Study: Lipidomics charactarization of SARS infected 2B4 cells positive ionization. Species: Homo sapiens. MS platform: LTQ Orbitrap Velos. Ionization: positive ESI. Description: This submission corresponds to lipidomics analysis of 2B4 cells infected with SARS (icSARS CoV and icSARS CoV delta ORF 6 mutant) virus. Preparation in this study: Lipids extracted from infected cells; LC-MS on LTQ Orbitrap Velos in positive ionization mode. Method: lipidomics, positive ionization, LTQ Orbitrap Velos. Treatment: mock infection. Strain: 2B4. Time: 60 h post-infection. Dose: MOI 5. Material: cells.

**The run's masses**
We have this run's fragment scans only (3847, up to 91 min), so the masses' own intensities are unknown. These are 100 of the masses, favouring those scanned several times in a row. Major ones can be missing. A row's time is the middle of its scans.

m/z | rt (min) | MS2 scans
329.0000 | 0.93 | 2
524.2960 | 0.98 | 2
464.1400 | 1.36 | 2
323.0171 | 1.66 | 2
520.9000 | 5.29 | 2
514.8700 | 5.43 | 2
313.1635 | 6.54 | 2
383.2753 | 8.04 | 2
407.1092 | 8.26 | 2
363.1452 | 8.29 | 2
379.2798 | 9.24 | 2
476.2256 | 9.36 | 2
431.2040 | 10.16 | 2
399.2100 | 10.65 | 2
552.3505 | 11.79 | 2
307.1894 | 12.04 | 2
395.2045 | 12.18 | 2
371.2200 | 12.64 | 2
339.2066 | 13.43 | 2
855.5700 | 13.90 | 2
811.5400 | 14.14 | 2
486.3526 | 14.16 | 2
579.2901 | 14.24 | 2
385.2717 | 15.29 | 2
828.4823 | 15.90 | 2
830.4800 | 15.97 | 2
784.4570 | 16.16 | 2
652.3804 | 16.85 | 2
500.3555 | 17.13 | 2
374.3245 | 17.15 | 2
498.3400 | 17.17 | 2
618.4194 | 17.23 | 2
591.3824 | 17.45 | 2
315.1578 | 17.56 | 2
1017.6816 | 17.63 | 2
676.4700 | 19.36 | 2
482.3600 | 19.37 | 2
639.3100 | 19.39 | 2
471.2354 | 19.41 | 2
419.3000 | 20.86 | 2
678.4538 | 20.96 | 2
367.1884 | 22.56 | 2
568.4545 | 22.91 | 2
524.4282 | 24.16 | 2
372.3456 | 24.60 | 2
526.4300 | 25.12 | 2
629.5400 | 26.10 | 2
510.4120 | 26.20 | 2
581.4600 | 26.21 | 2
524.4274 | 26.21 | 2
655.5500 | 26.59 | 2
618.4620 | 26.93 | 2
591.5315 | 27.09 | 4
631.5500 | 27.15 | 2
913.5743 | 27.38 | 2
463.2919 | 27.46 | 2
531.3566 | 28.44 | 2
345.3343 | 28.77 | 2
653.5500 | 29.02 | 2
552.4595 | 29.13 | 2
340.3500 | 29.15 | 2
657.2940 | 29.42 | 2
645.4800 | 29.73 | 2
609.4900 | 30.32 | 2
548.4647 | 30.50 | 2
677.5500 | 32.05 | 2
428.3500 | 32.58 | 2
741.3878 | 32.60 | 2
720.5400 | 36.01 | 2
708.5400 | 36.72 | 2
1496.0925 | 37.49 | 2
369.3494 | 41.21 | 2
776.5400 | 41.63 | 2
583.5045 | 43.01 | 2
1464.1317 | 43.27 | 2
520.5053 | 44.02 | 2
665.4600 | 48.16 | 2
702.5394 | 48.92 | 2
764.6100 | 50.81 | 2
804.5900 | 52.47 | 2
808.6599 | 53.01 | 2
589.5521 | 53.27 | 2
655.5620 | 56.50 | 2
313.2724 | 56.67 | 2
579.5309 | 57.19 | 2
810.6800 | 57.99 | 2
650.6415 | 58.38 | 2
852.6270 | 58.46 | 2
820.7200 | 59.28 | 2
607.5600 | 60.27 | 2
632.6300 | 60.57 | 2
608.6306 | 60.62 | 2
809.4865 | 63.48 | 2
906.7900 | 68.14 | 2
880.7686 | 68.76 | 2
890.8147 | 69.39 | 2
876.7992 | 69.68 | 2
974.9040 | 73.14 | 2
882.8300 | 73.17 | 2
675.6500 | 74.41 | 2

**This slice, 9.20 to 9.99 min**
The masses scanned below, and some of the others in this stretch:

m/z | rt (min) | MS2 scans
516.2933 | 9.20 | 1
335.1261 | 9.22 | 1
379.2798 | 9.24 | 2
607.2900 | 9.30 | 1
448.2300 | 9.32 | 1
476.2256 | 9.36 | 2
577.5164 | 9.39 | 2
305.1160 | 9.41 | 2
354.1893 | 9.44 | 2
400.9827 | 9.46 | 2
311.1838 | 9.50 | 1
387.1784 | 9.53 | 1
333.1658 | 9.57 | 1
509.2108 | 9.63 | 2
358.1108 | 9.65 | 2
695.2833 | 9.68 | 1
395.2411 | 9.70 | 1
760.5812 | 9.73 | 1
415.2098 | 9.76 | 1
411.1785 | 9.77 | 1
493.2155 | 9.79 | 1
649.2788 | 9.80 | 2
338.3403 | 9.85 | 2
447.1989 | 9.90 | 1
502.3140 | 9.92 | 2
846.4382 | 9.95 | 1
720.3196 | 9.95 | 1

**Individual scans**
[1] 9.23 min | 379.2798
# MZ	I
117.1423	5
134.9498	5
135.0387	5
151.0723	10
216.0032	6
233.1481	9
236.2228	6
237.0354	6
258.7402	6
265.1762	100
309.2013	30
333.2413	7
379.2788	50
No annotation.

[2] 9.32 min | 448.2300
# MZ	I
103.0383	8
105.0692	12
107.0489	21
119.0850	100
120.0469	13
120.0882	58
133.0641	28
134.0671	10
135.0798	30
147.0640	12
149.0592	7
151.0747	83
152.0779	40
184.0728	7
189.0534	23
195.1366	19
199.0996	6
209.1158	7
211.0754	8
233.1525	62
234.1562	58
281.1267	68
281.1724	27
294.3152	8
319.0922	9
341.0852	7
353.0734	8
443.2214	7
C24H34NO7+; most likely C24H30O7 as [M+NH4]+. No structure assigned. Class: Benzene and substituted derivatives. This scan alone may not settle the call.

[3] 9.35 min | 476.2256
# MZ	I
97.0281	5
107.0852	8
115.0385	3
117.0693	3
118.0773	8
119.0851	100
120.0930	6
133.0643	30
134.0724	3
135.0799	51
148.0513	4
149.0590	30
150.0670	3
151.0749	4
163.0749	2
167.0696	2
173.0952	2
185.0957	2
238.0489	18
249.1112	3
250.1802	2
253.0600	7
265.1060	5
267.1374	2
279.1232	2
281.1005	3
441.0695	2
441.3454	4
By mass alone: 135.0799 C9H11O+, 119.0851 C9H11+, 107.0852 C8H11+. Formula candidates: C25H34NO8+ 0.77. If right, neutral C25H30O8, [M+NH4]+.

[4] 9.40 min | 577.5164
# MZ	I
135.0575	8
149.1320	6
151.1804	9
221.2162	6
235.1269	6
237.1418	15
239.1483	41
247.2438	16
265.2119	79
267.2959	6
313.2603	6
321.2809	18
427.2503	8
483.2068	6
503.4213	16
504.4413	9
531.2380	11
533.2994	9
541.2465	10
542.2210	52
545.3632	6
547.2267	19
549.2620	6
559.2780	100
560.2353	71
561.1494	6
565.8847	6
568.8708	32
Ion formula probably C37H69O4+. Some main peaks are unassigned, so the spectrum may be mixed.

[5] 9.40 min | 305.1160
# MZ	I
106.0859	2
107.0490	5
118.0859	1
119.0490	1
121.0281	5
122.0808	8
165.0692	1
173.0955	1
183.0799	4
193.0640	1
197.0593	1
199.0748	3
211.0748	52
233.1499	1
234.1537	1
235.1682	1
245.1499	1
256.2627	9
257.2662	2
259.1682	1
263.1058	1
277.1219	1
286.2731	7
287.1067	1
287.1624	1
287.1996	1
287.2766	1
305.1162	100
C20H17O3+; most likely C20H16O3 as [M+H]+. No structure assigned.
Chance of each structure for C20H16O3 [M+H]+:
- 4-[2,2-bis(4-hydroxyphenyl)ethenyl]phenol, Oc1ccc(C=C(c2ccc(O)cc2)c2ccc(O)cc2)cc1, p=0.18
- Cc1cc(C(=C2C=CC(=O)C=C2)c2ccc(O)cc2)ccc1O, p=0.14
- other, p=0.68

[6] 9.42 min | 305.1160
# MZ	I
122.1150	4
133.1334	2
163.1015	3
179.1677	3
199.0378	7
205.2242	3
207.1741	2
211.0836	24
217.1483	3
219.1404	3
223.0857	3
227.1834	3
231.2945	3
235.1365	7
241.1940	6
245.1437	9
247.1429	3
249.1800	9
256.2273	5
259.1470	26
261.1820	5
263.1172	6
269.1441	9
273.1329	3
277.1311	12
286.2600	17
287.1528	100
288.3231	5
Composition C20H17O3+; not identified further. This scan alone may not settle the call. Some main peaks are unassigned, so the spectrum may be mixed.

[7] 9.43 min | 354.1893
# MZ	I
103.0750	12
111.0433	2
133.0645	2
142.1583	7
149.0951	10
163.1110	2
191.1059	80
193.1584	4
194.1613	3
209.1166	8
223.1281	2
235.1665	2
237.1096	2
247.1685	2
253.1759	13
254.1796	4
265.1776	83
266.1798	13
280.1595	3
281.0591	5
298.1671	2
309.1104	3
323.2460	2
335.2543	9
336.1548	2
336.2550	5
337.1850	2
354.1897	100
By mass alone: 142.1583 C9H20N+, 103.0750 C5H11O2+. Formula candidates: C18H28NO6+ 0.55.

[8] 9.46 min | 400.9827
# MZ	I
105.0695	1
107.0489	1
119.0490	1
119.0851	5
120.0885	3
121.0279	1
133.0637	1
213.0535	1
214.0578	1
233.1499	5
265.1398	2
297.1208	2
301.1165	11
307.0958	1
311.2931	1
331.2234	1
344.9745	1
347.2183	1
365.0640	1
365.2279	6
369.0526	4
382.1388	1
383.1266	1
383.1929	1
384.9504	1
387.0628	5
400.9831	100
By mass alone: 119.0851 C9H11+, 107.0489 C7H7O+, 105.0695 C8H9+.

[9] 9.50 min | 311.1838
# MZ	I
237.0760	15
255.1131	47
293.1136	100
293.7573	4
Composition C17H27O5+; not identified further. This scan alone may not settle the call. Some main peaks are unassigned, so the spectrum may be mixed.

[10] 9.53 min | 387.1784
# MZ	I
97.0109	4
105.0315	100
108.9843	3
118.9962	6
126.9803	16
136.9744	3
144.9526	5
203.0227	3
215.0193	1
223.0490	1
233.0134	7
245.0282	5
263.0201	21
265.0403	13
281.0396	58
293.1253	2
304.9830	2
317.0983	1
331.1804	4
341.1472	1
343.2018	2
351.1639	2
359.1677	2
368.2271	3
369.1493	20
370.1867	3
Ion formula probably C22H27O6+. Some main peaks are unassigned, so the spectrum may be mixed.

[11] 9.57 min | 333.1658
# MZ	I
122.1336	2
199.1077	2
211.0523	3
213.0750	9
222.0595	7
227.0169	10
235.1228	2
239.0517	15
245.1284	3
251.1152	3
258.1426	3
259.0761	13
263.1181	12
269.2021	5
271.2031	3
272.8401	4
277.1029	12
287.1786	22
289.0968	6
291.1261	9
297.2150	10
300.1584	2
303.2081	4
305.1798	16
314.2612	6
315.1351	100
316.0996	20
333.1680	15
Neutral losses: C4H8 to 277.1029. Ion formula probably C17H26NaO5+. This scan alone may not settle the call. Some main peaks are unassigned, so the spectrum may be mixed.

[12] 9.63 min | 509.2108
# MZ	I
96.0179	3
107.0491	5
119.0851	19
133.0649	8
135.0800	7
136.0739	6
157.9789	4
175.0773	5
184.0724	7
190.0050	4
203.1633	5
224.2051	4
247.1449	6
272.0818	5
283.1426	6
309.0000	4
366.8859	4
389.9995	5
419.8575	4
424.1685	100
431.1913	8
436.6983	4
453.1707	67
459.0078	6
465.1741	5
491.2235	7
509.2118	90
By mass alone: 135.0800 C9H11O+, 119.0851 C9H11+.

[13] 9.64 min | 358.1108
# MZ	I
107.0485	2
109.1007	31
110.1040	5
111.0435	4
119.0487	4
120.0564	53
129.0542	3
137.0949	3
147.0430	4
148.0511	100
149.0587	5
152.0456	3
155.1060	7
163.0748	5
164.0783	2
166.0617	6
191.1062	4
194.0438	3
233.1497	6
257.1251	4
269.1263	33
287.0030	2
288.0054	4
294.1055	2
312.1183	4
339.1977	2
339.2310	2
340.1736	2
By mass alone: 155.1060 C9H15O2+, 109.1007 C8H13+.

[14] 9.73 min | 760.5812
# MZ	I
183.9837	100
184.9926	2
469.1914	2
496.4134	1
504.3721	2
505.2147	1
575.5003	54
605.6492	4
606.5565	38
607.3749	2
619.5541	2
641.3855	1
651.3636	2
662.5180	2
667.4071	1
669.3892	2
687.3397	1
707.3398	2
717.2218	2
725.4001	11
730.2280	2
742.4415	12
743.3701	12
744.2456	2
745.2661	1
Composition C42H83NO8P+; not identified further. Some main peaks are unassigned, so the spectrum may be mixed.

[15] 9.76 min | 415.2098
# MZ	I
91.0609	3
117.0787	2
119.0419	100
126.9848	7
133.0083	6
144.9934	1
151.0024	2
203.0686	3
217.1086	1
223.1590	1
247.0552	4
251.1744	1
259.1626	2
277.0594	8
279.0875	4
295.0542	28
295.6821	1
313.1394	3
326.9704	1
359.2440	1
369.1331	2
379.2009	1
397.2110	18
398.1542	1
Ion formula probably C24H31O6+. This scan alone may not settle the call. Some main peaks are unassigned, so the spectrum may be mixed.

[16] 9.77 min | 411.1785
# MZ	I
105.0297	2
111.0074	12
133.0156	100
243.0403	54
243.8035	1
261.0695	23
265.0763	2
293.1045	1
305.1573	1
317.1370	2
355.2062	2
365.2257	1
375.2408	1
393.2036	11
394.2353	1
Ion formula probably C24H27O6+. This scan alone may not settle the call. Some main peaks are unassigned, so the spectrum may be mixed.

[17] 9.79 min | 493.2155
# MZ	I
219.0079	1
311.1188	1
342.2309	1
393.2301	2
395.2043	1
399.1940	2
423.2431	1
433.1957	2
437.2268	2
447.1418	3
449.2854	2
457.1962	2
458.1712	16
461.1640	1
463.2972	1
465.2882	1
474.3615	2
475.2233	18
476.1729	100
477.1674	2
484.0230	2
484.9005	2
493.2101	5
Ion formula probably C24H33N2O9+. This scan alone may not settle the call. Some main peaks are unassigned, so the spectrum may be mixed.

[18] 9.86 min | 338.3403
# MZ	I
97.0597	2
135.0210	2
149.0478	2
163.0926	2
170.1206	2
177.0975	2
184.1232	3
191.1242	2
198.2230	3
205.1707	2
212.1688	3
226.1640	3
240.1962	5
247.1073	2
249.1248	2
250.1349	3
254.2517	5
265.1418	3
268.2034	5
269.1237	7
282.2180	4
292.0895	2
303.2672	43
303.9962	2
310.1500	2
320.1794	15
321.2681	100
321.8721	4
Composition C22H44NO+; not identified further. This scan alone may not settle the call. Some main peaks are unassigned, so the spectrum may be mixed.

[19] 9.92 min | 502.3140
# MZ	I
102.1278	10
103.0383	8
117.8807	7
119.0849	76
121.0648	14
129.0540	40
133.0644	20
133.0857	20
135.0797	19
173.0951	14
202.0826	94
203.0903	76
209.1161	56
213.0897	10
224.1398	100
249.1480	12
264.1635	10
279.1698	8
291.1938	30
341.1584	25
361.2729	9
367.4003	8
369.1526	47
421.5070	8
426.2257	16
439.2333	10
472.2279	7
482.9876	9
Ion formula probably C29H44NO6+.

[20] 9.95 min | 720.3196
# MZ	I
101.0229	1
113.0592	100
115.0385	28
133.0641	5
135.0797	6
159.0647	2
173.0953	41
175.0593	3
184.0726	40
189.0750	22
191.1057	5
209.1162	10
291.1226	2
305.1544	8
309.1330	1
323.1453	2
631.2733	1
By mass alone: 115.0385 C5H7O3+, 113.0592 C6H9O2+. Formula candidates: C36H50NO14+ 0.53. If right, neutral C36H46O14, [M+NH4]+.

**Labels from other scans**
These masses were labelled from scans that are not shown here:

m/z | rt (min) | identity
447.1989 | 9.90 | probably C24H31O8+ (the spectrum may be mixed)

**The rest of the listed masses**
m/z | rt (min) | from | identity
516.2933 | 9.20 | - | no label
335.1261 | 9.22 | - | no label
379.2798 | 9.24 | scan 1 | no label
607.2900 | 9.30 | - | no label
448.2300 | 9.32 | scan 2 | probably C24H30O7 [M+NH4]+
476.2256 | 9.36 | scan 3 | no label
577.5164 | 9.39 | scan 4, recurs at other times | tentatively C37H69O4+ (the spectrum may be mixed) (perhaps background, or a peak's tail)
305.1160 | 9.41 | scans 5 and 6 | probably C20H16O3 [M+H]+
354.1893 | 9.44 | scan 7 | no label
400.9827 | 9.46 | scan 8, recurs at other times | no label (perhaps background, or a peak's tail)
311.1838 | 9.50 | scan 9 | probably C17H27O5+ (the spectrum may be mixed)
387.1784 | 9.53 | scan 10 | tentatively C22H27O6+ (the spectrum may be mixed)
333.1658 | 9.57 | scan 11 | tentatively C17H26NaO5+ (the spectrum may be mixed)
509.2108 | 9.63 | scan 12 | no label
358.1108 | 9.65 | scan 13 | no label
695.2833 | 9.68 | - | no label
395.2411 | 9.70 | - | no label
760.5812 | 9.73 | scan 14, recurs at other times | probably C42H83NO8P+ (the spectrum may be mixed) (perhaps background, or a peak's tail)
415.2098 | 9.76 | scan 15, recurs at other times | tentatively C24H31O6+ (the spectrum may be mixed) (perhaps background, or a peak's tail)
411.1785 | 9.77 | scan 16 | tentatively C24H27O6+ (the spectrum may be mixed)
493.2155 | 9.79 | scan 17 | tentatively C24H33N2O9+ (the spectrum may be mixed)
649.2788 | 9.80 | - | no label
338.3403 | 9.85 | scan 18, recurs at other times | probably C22H44NO+ (the spectrum may be mixed) (perhaps background, or a peak's tail)
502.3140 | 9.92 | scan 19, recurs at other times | tentatively C29H44NO6+ (perhaps background, or a peak's tail)
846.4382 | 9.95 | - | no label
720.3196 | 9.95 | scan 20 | no label